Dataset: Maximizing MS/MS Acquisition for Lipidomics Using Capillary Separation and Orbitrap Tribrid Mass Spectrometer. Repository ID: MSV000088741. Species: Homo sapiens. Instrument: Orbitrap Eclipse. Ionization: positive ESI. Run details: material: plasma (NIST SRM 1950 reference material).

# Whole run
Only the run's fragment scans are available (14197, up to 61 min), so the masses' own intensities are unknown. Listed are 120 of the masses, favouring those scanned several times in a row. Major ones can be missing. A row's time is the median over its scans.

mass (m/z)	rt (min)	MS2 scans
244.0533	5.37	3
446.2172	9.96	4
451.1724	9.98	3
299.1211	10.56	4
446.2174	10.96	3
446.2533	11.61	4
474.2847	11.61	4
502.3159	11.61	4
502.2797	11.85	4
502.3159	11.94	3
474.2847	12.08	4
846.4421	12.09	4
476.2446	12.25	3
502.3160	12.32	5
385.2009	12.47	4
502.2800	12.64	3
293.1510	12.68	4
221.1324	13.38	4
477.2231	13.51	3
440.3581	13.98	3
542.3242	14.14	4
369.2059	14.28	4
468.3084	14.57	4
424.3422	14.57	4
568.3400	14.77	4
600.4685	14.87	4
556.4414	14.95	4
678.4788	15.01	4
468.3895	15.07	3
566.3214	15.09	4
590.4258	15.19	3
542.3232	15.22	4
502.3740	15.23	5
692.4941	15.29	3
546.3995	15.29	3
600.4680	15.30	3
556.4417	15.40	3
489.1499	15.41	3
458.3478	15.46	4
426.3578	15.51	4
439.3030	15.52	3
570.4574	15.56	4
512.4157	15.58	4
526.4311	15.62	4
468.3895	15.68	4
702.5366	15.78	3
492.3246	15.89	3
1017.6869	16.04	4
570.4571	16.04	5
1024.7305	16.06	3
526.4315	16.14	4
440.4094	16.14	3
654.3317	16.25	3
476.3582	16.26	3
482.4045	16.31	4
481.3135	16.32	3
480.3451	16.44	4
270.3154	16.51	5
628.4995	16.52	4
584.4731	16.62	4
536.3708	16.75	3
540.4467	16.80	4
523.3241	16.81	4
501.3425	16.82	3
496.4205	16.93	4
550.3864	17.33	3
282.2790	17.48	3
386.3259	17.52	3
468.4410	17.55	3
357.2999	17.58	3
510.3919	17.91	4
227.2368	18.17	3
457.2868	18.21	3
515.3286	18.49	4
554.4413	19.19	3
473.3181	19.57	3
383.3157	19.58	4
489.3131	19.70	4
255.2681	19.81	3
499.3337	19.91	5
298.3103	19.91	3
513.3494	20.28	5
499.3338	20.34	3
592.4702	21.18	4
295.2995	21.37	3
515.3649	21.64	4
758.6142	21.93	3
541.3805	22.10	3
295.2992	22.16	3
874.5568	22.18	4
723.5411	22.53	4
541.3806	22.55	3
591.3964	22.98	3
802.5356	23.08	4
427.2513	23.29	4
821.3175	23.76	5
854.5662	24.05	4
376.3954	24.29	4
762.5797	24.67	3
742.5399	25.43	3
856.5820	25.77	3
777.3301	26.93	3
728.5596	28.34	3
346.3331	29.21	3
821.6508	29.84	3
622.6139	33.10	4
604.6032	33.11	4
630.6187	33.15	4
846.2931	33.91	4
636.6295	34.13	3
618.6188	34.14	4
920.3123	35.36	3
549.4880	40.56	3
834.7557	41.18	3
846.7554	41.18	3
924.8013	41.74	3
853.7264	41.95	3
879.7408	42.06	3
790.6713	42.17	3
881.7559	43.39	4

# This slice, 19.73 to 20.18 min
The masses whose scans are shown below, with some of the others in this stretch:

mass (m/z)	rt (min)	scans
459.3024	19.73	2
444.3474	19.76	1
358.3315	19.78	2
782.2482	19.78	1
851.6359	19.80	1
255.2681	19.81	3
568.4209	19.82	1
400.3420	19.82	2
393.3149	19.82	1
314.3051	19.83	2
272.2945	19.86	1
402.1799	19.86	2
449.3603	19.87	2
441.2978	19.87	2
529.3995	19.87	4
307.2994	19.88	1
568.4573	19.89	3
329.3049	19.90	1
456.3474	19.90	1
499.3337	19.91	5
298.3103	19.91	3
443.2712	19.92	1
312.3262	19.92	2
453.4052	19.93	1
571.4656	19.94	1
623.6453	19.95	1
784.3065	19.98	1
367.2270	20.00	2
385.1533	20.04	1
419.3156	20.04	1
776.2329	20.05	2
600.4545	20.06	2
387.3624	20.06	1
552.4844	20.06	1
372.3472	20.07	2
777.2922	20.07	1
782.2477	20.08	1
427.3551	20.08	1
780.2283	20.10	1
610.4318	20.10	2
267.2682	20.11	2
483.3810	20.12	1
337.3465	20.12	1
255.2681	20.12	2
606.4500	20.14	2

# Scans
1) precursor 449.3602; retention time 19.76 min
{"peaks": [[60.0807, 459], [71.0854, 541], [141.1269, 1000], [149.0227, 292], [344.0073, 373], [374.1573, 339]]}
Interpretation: Ion C26H50NaO4+, likely [M+Na]+ of C26H50O4; structure open. Class: Fatty Acyls. Another ion of the same compound would help confirm this.
Assigned peaks:
141.1269 C9H17O+
71.0854 C5H11+

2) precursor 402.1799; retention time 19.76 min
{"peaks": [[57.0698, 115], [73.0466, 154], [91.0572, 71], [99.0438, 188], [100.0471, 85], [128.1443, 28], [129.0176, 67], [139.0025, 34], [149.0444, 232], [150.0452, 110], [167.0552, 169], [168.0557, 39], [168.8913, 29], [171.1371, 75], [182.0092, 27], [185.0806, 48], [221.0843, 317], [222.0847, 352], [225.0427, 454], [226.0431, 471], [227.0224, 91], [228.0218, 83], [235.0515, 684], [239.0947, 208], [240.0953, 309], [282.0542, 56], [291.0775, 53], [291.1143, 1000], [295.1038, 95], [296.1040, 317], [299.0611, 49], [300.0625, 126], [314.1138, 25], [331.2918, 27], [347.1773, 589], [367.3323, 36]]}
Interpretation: Small ions: 171.1371 C10H19O2+, 149.0444 C5H9O5+, 99.0438 C5H7O2+, 57.0698 C4H9+.

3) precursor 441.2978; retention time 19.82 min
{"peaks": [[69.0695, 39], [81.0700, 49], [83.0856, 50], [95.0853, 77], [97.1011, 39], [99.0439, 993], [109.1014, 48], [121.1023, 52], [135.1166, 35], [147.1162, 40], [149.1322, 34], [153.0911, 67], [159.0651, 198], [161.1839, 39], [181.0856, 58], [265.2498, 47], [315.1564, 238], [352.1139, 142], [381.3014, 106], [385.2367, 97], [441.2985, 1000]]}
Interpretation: Small ions: 159.0651 C7H11O4+, 153.0911 C9H13O2+, 99.0439 C5H7O2+, 95.0853 C7H11+, 83.0856 C6H11+.

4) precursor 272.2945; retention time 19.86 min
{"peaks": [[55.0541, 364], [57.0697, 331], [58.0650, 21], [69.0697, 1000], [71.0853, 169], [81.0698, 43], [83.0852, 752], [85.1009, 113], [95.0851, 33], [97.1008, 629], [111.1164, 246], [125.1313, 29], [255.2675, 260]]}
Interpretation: The ion is C17H38NO+.
Assigned peaks:
255.2675 C17H35O+ (NH3 lost)
111.1164 C8H15+
97.1008 C7H13+
85.1009 C6H13+
83.0852 C6H11+
81.0698 C6H9+
71.0853 C5H11+
69.0697 C5H9+
57.0697 C4H9+
55.0541 C4H7+

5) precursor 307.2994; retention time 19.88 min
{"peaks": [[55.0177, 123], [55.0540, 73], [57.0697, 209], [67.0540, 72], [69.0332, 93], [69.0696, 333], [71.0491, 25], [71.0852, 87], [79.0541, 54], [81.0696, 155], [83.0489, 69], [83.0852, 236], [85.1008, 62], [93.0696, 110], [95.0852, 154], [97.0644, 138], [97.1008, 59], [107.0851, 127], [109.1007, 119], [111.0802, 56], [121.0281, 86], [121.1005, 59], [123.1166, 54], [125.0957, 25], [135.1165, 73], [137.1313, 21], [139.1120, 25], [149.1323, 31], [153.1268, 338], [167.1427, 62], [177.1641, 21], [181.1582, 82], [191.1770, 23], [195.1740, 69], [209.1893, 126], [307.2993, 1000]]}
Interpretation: The ion is C21H39O+.
Assigned peaks:
307.2993 precursor
209.1893 C14H25O+ (C7H14 lost)
195.1740 C13H23O+
181.1582 C12H21O+
177.1641 C13H21+
167.1427 C11H19O+
153.1268 C10H17O+
149.1323 C11H17+
139.1120 C9H15O+
137.1313 C10H17+
135.1165 C10H15+
125.0957 C8H13O+
123.1166 C9H15+
121.1005 C9H13+
111.0802 C7H11O+
109.1007 C8H13+
107.0851 C8H11+
97.1008 C7H13+
97.0644 C6H9O+
95.0852 C7H11+
93.0696 C7H9+
85.1008 C6H13+
83.0852 C6H11+
83.0489 C5H7O+
81.0696 C6H9+
79.0541 C6H7+
71.0852 C5H11+
71.0491 C4H7O+
69.0696 C5H9+
69.0332 C4H5O+
67.0540 C5H7+
57.0697 C4H9+
55.0540 C4H7+
55.0177 C3H3O+

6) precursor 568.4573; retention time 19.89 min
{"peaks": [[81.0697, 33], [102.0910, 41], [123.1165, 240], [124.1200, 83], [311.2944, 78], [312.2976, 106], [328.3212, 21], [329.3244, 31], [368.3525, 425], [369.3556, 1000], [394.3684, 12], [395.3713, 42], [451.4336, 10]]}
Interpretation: Tentative composition C33H62NO6+. This scan alone may not settle the call.

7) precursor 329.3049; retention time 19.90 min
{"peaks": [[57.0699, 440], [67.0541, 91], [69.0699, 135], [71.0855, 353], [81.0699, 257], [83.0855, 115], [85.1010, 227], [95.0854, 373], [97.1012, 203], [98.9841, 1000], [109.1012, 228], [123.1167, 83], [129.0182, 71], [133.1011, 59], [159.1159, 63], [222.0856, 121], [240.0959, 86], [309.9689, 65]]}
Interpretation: Ion C20H41O3+, likely [M+H]+ of C20H40O3; structure open. Class: Fatty Acyls.
Assigned peaks:
133.1011 C10H13+
123.1167 C9H15+
109.1012 C8H13+
97.1012 C7H13+
95.0854 C7H11+
85.1010 C6H13+
83.0855 C6H11+
81.0699 C6H9+
71.0855 C5H11+
69.0699 C5H9+
67.0541 C5H7+
57.0699 C4H9+
Ranked candidates for C20H40O3 [M+H]+:
Glycol stearate, CCCCCCCCCCCCCCCCCC(=O)OCCO, p=23%
2-hydroxybutyl hexadecanoate, CCCCCCCCCCCCCCCC(=O)OCC(O)CC, p=4%
something else, p=73%

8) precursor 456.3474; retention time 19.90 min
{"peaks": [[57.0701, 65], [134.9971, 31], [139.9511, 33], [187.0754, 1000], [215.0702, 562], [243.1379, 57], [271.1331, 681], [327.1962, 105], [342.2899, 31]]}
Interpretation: Tentative composition C29H46NO3+.
Assigned peaks:
271.1331 C17H19O3+
243.1379 C16H19O2+
215.0702 C13H11O3+
187.0754 C12H11O2+
57.0701 C4H9+

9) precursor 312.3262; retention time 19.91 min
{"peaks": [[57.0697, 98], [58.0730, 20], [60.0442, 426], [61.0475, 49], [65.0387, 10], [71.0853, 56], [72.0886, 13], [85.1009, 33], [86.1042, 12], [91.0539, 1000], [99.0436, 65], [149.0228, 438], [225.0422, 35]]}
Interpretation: Ion C20H42NO+, likely [M+H]+ of C20H41NO; structure open.

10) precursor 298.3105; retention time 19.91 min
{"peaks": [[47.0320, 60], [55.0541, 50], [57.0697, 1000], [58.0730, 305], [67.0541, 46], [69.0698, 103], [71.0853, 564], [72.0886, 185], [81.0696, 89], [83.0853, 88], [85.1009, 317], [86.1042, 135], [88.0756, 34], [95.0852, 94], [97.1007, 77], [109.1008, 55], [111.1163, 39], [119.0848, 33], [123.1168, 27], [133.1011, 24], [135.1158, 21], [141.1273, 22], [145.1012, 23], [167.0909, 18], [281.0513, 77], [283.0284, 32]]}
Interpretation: The ion is C19H40NO+.
Assigned peaks:
109.1008 C8H13+
97.1007 C7H13+
95.0852 C7H11+
85.1009 C6H13+
83.0853 C6H11+
81.0696 C6H9+
71.0853 C5H11+
69.0698 C5H9+
67.0541 C5H7+
57.0697 C4H9+
55.0541 C4H7+

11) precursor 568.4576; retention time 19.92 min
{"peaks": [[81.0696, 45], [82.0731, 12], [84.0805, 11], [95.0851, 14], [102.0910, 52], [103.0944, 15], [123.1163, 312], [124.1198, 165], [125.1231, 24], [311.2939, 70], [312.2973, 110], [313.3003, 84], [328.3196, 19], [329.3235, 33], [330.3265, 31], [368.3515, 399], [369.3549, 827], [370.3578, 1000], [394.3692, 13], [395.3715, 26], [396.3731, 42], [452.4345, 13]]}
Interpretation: Tentative composition C33H62NO6+.
Assigned peaks:
370.3578 C27H46+•
368.3515 C23H46NO2+
311.2939 C20H39O2+
123.1163 C9H15+
81.0696 C6H9+

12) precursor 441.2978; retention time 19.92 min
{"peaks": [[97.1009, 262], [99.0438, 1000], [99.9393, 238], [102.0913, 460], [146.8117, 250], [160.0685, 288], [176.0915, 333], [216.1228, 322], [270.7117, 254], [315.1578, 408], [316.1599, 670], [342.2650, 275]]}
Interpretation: [M+Na]+ of C26H42O4; a weak lead is Diisononyl phthalate, CC(C)CCCCCCOC(=O)c1ccccc1C(=O)OCCCCCCC(C)C or something close to it. Much of the strong signal is not assigned to this ion.

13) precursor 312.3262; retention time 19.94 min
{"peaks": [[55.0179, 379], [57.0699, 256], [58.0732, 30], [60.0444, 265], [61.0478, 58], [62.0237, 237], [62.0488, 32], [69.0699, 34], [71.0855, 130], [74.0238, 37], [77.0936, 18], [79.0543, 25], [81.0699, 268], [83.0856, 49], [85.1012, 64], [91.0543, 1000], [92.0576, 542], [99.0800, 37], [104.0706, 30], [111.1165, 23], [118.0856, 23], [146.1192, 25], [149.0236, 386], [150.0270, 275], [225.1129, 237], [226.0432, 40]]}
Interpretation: Tentative composition C20H42NO+.

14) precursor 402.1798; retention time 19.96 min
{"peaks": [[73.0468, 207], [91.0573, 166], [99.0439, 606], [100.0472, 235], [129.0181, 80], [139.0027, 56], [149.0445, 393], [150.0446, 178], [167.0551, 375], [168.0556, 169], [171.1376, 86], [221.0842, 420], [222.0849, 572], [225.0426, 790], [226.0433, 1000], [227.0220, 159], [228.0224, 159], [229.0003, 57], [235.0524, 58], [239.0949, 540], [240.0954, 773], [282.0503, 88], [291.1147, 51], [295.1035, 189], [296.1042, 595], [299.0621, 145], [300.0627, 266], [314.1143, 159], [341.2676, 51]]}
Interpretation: Small ions: 171.1376 C10H19O2+, 129.0181 C5H5O4+, 99.0439 C5H7O2+.

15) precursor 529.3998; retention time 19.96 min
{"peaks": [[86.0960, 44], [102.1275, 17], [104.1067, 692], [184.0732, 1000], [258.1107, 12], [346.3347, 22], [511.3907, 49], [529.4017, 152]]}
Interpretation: Formula only (level 4): ion C32H53N2O4+; adduct uncertain.
Assigned peaks:
529.4017 precursor
104.1067 C5H14NO+
86.0960 C5H12N+

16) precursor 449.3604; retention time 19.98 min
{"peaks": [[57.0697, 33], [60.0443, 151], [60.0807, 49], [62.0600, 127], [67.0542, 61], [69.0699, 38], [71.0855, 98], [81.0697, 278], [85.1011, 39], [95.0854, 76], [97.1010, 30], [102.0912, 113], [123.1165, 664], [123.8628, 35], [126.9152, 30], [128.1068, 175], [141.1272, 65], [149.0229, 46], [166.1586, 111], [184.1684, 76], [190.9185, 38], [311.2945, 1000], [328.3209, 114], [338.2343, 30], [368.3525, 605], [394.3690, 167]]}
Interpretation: Ion C26H50NaO4+, likely [M+Na]+ of C26H50O4; structure open. Class: Fatty Acyls. Another ion of the same compound would help confirm this.
Assigned peaks:
311.2945 C20H39O2+
141.1272 C9H17O+
123.1165 C9H15+
95.0854 C7H11+
81.0697 C6H9+
71.0855 C5H11+
67.0542 C5H7+

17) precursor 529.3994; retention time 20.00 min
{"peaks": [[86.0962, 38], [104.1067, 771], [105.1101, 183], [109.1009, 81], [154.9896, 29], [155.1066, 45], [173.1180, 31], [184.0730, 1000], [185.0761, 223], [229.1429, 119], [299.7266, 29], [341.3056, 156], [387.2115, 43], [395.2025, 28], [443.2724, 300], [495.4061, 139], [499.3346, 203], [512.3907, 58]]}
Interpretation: Small ions: 109.1009 C8H13+, 104.1067 C5H14NO+. Possible markers: 104.1067 (choline).

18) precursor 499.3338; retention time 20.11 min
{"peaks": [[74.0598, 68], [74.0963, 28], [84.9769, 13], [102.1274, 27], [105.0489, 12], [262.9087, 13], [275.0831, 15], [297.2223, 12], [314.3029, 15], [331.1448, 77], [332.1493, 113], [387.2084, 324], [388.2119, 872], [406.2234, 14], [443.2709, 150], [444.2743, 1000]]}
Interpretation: Neutral losses: C4H8 to 443.2709. Small ions: 74.0598 C3H8NO+.

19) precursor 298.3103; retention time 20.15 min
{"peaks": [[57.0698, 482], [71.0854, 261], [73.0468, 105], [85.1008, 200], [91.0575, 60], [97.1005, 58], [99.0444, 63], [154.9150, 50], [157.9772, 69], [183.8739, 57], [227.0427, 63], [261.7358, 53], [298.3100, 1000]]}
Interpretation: Tentative composition C19H40NO+. This scan alone may not settle the call.
Assigned peaks:
298.3100 precursor
97.1005 C7H13+
85.1008 C6H13+
71.0854 C5H11+
57.0698 C4H9+

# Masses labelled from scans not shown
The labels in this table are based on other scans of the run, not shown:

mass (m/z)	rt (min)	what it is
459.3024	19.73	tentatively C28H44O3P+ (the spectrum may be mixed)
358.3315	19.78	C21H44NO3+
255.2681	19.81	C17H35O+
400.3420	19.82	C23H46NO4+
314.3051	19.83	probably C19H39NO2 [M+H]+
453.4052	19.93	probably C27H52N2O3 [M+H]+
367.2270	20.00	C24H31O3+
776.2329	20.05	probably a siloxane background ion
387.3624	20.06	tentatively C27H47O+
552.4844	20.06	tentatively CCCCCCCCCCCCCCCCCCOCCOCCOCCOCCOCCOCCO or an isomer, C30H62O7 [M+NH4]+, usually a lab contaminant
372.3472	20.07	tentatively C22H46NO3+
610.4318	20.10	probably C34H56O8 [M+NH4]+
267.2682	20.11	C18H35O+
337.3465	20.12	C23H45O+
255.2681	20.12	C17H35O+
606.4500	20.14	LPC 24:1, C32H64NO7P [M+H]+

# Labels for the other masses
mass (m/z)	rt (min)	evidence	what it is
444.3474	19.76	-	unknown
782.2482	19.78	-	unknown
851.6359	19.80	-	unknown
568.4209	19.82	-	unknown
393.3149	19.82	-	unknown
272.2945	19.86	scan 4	C17H38NO+
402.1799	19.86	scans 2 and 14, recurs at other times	unknown (perhaps background, or a peak's tail)
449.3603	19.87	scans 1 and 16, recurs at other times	probably C26H50O4 [M+Na]+ (perhaps background, or a peak's tail)
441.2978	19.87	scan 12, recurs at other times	tentatively Diisononyl phthalate or an isomer, C26H42O4 [M+Na]+ (the spectrum may be mixed), usually a lab contaminant (perhaps background, or a peak's tail)
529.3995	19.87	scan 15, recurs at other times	C32H53N2O4+ (perhaps background, or a peak's tail)
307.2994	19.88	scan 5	C21H39O+
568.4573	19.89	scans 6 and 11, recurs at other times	tentatively C33H62NO6+ (perhaps background, or a peak's tail)
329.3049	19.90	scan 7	probably C20H40O3 [M+H]+
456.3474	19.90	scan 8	tentatively C29H46NO3+
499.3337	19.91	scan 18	unknown
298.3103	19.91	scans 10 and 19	C19H40NO+
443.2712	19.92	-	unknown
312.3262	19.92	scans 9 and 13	probably C20H41NO [M+H]+
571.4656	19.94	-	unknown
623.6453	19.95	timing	probably [2M+H]+ of the molecule that gives 312.3262 (C20H41NO)
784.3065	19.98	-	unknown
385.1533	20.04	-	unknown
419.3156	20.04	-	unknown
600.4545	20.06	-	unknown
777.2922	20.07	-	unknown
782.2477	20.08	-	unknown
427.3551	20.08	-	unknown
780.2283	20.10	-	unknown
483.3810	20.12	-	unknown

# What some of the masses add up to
- At 19.92 min, 2 masses probably come from one molecule, C20H41NO: 312.3262 [M+H]+ and 623.6453 [2M+H]+.